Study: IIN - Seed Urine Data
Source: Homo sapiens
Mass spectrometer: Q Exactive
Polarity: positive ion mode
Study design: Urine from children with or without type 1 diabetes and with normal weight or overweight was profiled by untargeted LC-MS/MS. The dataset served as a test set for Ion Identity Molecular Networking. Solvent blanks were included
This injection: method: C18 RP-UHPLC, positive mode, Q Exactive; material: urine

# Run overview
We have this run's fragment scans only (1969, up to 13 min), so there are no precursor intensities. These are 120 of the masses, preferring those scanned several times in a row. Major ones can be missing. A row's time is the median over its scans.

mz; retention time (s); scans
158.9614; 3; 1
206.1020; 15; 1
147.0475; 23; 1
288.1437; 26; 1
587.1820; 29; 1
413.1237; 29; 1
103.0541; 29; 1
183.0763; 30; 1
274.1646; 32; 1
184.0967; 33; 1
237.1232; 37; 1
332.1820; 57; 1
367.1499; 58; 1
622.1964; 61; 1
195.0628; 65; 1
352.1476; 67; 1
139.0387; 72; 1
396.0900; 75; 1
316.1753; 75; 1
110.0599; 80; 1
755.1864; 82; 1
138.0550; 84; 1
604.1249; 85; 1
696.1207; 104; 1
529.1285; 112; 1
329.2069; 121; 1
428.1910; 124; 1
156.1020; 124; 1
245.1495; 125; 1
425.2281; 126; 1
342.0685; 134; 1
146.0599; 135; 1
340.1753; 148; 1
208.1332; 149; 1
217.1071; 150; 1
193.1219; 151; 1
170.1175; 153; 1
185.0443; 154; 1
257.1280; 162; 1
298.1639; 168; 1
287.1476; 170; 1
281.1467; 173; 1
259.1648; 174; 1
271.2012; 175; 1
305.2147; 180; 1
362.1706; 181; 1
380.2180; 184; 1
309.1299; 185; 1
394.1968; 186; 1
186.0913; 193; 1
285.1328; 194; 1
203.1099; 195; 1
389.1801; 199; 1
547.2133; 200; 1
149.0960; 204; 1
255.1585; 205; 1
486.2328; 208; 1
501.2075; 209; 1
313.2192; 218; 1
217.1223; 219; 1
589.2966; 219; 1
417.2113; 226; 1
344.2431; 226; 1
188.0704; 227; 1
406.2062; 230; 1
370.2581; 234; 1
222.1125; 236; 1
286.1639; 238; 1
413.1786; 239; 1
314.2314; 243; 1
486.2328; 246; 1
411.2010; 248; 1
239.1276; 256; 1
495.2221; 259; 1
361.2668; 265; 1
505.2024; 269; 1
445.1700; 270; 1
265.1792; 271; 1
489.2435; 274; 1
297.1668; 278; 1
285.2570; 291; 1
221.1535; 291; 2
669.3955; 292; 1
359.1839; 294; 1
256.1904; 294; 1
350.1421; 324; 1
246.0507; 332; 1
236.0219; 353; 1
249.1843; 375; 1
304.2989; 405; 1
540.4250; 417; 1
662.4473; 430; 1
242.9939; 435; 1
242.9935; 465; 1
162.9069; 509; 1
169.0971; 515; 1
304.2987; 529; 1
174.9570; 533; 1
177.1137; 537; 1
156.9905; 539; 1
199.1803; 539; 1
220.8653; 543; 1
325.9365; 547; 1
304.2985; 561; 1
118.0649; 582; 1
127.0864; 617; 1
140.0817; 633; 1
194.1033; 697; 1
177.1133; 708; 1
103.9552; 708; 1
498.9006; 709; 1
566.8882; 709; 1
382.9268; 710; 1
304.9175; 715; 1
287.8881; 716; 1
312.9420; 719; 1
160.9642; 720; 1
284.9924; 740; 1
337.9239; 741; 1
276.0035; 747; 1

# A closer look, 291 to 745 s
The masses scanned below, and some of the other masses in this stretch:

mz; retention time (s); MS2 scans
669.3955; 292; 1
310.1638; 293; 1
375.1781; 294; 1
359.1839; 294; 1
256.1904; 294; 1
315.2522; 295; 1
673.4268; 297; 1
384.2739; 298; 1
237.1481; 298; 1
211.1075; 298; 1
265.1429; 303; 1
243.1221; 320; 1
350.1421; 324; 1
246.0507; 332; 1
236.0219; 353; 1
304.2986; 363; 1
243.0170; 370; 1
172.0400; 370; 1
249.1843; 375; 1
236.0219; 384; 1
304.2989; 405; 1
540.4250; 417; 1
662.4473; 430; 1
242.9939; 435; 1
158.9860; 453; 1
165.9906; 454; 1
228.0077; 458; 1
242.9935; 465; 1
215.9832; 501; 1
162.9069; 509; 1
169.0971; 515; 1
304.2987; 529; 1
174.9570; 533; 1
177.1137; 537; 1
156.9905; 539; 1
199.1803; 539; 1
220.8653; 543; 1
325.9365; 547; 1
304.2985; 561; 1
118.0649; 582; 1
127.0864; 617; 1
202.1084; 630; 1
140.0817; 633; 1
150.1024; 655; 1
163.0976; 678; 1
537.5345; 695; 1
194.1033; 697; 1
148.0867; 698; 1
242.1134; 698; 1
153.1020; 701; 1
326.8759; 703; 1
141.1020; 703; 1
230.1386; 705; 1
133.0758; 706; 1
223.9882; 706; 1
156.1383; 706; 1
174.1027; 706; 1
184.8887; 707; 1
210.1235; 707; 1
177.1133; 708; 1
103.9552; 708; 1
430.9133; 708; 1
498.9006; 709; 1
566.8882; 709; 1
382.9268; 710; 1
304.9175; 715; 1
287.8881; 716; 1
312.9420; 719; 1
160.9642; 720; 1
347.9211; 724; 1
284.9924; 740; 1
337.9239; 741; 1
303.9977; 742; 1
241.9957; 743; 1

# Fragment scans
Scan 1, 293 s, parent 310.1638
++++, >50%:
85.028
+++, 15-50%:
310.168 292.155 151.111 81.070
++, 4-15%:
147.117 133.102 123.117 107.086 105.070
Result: Ion formula probably C16H24NO5+. (p = 0.84).
Peaks: 310.168 = C16H24NO5+ (precursor) | 292.155 = C16H22NO4+ | 151.111 = C10H15O+ | 147.117 = C11H15+ | 133.102 = C10H13+ | 123.117 = C9H15+ | 107.086 = C8H11+ | 105.070 = C8H9+ | 85.028 = C4H5O2+ | 81.070 = C6H9+

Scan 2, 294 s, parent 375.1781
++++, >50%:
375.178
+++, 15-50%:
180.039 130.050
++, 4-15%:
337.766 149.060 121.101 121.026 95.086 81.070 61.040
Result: Ion formula probably C19H28NaO6+. This ion alone may not settle the call. (p = 0.60).
Peaks: 375.178 = C19H28NaO6+ (precursor) | 149.060 = C9H9O2+ | 121.101 = C9H13+ | 121.026 = C5H6NaO2+ | 95.086 = C7H11+ | 81.070 = C6H9+

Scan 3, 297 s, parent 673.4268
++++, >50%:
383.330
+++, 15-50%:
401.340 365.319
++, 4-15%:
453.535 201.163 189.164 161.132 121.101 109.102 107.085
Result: Tentative formulas, best first: C37H62NaO9+ 0.20; C34H61N2O11+ 0.10. Fragments with one fitting formula: 161.132 C12H17+, 121.101 C9H13+, 109.102 C8H13+, 107.085 C8H11+.

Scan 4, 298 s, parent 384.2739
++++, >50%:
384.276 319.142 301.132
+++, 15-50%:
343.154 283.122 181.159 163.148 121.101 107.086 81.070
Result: Ion formula probably C21H38NO5+. (p = 0.81).
Peaks: 384.276 = C21H38NO5+ (precursor) | 181.159 = C12H21O+ | 163.148 = C12H19+ | 121.101 = C9H13+ | 107.086 = C8H11+ | 81.070 = C6H9+

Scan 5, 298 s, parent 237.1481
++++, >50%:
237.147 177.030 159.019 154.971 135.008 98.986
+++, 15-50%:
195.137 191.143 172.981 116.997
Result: Ion formula probably C14H21O3+. Some main peaks are unassigned, so the spectrum may be mixed.

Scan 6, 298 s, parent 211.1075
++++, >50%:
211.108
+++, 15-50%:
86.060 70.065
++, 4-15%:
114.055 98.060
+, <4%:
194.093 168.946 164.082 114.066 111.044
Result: Tentatively Cyclic-Pro-hyp, O=C1C2CC(O)CN2C(=O)C2CCCN12 or a related isomer (C10H14N2O3, [M+H]+). (p = 0.61). Likely class: Carboxylic acids and derivatives.
Peaks: 211.108 = C10H15N2O3+ (precursor) | 114.055 = C5H8NO2+ | 111.044 = C6H7O2+ | 98.060 = C5H8NO+ | 86.060 = C4H8NO+ | 70.065 = C4H8N+

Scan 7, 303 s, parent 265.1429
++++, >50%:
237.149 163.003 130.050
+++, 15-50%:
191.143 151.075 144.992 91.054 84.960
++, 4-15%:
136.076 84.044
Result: Ion formula probably C15H21O4+. Some main peaks are unassigned, so the spectrum may be mixed.

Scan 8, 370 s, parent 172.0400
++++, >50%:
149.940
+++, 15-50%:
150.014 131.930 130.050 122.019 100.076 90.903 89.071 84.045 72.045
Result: Unassigned.

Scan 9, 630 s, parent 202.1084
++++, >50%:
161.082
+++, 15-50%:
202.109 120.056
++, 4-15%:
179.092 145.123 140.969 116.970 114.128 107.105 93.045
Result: Composition C10H12N5+; not identified further. A better scan would help confirm this. (p = 0.98).
Peaks: 202.109 = C10H12N5+ (precursor) | 161.082 = C8H9N4+ | 120.056 = C6H6N3+ | 93.045 = C5H5N2+

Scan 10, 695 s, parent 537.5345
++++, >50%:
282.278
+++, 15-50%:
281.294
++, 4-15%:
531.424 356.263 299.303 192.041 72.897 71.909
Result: Likely N-[2-(hexadecanoylamino)ethyl]hexadecanamide, CCCCCCCCCCCCCCCC(=O)NCCNC(=O)CCCCCCCCCCCCCCC or a close isomer (C34H68N2O2, [M+H]+). (p = 0.71). Likely class: Fatty Acyls.
Peaks: 282.278 = C18H36NO+ | 281.294 = C18H37N2+

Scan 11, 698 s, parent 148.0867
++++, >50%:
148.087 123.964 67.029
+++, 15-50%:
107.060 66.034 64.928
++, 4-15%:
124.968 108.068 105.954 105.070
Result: Ion formula probably C8H10N3+. (p = 0.60).
Peaks: 148.087 = C8H10N3+ (precursor) | 107.060 = C6H7N2+ | 67.029 = C3H3N2+ | 66.034 = C4H4N+

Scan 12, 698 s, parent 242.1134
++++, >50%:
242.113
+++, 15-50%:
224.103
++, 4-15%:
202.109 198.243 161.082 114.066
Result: C10H16N3O4+; most likely C10H15N3O4 as [M+H]+. No structure assigned. (p = 0.71).
Peaks: 242.113 = C10H16N3O4+ (precursor) | 224.103 = C10H14N3O3+ | 161.082 = C7H13O4+ | 114.066 = C4H8N3O+

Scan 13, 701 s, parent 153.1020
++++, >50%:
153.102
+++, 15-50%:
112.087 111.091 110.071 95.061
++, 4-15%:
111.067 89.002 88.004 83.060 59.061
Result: Ion formula probably C8H13N2O+. A better scan would help confirm this.

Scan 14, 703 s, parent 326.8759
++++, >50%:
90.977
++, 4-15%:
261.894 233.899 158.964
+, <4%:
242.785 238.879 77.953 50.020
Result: Probably not a sample metabolite as such: salt cluster ion, C2H6O6Cl2Na4K+. (p = 0.97)

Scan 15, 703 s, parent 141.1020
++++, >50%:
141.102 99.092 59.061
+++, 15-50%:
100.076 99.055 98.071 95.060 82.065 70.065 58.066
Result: C7H13N2O+; most likely C7H12N2O as [M+H]+. No structure assigned. (p = 0.77).
Peaks: 141.102 = C7H13N2O+ (precursor) | 100.076 = C5H10NO+ | 99.092 = C5H11N2+ | 99.055 = C4H7N2O+ | 95.060 = C5H7N2+ | 82.065 = C5H8N+ | 70.065 = C4H8N+ | 59.061 = C2H7N2+ | 58.066 = C3H8N+

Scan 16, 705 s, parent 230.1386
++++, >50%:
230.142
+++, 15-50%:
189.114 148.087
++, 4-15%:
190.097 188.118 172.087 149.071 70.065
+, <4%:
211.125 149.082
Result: Tentative formulas, best first: C12H16N5+ 0.26. Fragments with one fitting formula: 148.087 C8H10N3+, 70.065 C4H8N+.

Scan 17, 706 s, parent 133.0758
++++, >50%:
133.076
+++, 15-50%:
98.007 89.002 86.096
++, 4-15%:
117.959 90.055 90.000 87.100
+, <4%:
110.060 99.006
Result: Ion formula probably C8H9N2+. This ion alone may not settle the call.

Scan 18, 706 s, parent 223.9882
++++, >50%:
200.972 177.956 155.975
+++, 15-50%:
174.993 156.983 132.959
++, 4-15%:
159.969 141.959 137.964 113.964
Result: Likely inorganic or metal-containing ion. (p = 0.80)

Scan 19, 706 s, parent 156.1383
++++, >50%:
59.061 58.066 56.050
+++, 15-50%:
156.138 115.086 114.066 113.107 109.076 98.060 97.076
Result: C9H18NO+; most likely C9H17NO as [M+H]+. No structure assigned.

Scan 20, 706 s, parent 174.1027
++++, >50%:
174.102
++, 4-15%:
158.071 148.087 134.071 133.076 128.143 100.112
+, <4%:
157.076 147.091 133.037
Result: Ion formula probably C10H12N3+. (p = 0.88).
Peaks: 174.102 = C10H12N3+ (precursor) | 158.071 = C9H8N3+ | 157.076 = C10H9N2+ | 148.087 = C8H10N3+ | 147.091 = C9H11N2+ | 134.071 = C7H8N3+ | 133.076 = C8H9N2+

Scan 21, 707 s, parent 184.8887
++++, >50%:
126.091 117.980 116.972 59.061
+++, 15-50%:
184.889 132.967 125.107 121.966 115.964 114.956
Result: Unassigned.

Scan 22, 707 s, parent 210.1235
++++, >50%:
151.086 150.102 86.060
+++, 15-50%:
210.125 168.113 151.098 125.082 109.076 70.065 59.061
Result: C10H16N3O2+; most likely C10H15N3O2 as [M+H]+. No structure assigned. (p = 0.75).
Peaks: 210.125 = C10H16N3O2+ (precursor) | 168.113 = C8H14N3O+ | 151.086 = C8H11N2O+ | 150.102 = C8H12N3+ | 109.076 = C6H9N2+ | 86.060 = C4H8NO+ | 70.065 = C4H8N+ | 59.061 = C2H7N2+

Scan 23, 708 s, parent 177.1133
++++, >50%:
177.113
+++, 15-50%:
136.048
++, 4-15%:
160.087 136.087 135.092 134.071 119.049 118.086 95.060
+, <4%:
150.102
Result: Ion formula probably C9H13N4+. (p = 0.78).
Peaks: 177.113 = C9H13N4+ (precursor) | 160.087 = C9H10N3+ | 150.102 = C8H12N3+ | 136.087 = C7H10N3+ | 135.092 = C8H11N2+ | 134.071 = C7H8N3+ | 95.060 = C5H7N2+

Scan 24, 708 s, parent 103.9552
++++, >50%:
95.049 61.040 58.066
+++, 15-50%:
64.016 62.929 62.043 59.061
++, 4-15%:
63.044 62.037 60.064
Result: Not annotated.

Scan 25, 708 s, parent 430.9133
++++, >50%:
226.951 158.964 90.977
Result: Likely salt cluster ion. (p = 0.84)

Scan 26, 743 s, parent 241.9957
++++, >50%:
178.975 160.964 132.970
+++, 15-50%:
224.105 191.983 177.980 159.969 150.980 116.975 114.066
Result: Likely inorganic or metal-containing ion. (p = 0.80)

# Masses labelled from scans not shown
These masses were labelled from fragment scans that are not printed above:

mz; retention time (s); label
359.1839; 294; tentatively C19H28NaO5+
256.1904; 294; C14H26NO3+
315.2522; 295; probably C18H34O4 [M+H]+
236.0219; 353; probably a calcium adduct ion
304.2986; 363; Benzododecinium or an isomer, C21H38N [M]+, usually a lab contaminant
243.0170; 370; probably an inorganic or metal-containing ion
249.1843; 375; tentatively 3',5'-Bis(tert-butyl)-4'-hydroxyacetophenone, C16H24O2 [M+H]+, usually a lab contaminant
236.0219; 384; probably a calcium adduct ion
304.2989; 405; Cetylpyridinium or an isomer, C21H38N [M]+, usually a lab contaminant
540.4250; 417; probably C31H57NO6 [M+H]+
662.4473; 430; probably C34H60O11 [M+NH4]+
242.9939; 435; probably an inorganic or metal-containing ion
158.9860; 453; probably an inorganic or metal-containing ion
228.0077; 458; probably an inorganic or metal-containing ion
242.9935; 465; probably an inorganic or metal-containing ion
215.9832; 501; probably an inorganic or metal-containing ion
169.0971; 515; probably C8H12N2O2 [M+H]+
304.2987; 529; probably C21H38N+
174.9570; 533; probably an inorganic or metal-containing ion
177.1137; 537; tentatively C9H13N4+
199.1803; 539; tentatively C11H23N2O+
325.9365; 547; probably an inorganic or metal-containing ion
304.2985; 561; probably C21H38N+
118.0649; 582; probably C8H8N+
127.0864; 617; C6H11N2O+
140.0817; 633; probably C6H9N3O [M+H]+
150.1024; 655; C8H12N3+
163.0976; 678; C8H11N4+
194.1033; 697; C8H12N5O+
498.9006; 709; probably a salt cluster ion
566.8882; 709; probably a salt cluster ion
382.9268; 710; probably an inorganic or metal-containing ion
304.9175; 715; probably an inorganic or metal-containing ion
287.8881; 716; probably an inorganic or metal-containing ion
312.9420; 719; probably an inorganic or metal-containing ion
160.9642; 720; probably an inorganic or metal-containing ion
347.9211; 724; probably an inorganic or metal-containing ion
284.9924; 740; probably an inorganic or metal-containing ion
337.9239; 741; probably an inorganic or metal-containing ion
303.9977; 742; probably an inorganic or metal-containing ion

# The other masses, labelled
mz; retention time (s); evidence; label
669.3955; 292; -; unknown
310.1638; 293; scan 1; tentatively C16H24NO5+
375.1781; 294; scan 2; tentatively C19H28NaO6+
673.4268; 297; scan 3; unknown
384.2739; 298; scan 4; tentatively C21H38NO5+
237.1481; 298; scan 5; tentatively C14H21O3+ (the spectrum may be mixed)
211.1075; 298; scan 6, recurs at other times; tentatively Cyclic-Pro-hyp or an isomer, C10H14N2O3 [M+H]+ (perhaps background, or a peak's tail)
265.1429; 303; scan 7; tentatively C15H21O4+ (the spectrum may be mixed)
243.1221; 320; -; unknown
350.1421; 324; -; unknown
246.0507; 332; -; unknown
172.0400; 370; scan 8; unknown
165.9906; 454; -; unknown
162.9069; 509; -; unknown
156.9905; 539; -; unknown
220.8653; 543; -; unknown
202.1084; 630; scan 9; probably C10H12N5+
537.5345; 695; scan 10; likely N-[2-(hexadecanoylamino)ethyl]hexadecanamide or an isomer, C34H68N2O2 [M+H]+, usually a lab contaminant
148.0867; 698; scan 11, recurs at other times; tentatively C8H10N3+ (perhaps background, or a peak's tail)
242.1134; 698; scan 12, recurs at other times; probably C10H15N3O4 [M+H]+ (perhaps background, or a peak's tail)
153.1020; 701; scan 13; tentatively C8H13N2O+
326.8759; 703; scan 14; probably a salt cluster ion
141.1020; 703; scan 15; probably C7H12N2O [M+H]+
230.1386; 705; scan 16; unknown
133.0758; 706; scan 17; tentatively C8H9N2+
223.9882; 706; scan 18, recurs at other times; probably an inorganic or metal-containing ion (perhaps background, or a peak's tail)
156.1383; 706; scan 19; probably C9H17NO [M+H]+
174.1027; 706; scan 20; tentatively C10H12N3+
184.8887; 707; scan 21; unknown
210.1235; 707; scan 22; probably C10H15N3O2 [M+H]+
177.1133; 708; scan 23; tentatively C9H13N4+
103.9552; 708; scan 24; unknown
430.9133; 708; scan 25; probably a salt cluster ion
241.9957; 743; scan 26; probably an inorganic or metal-containing ion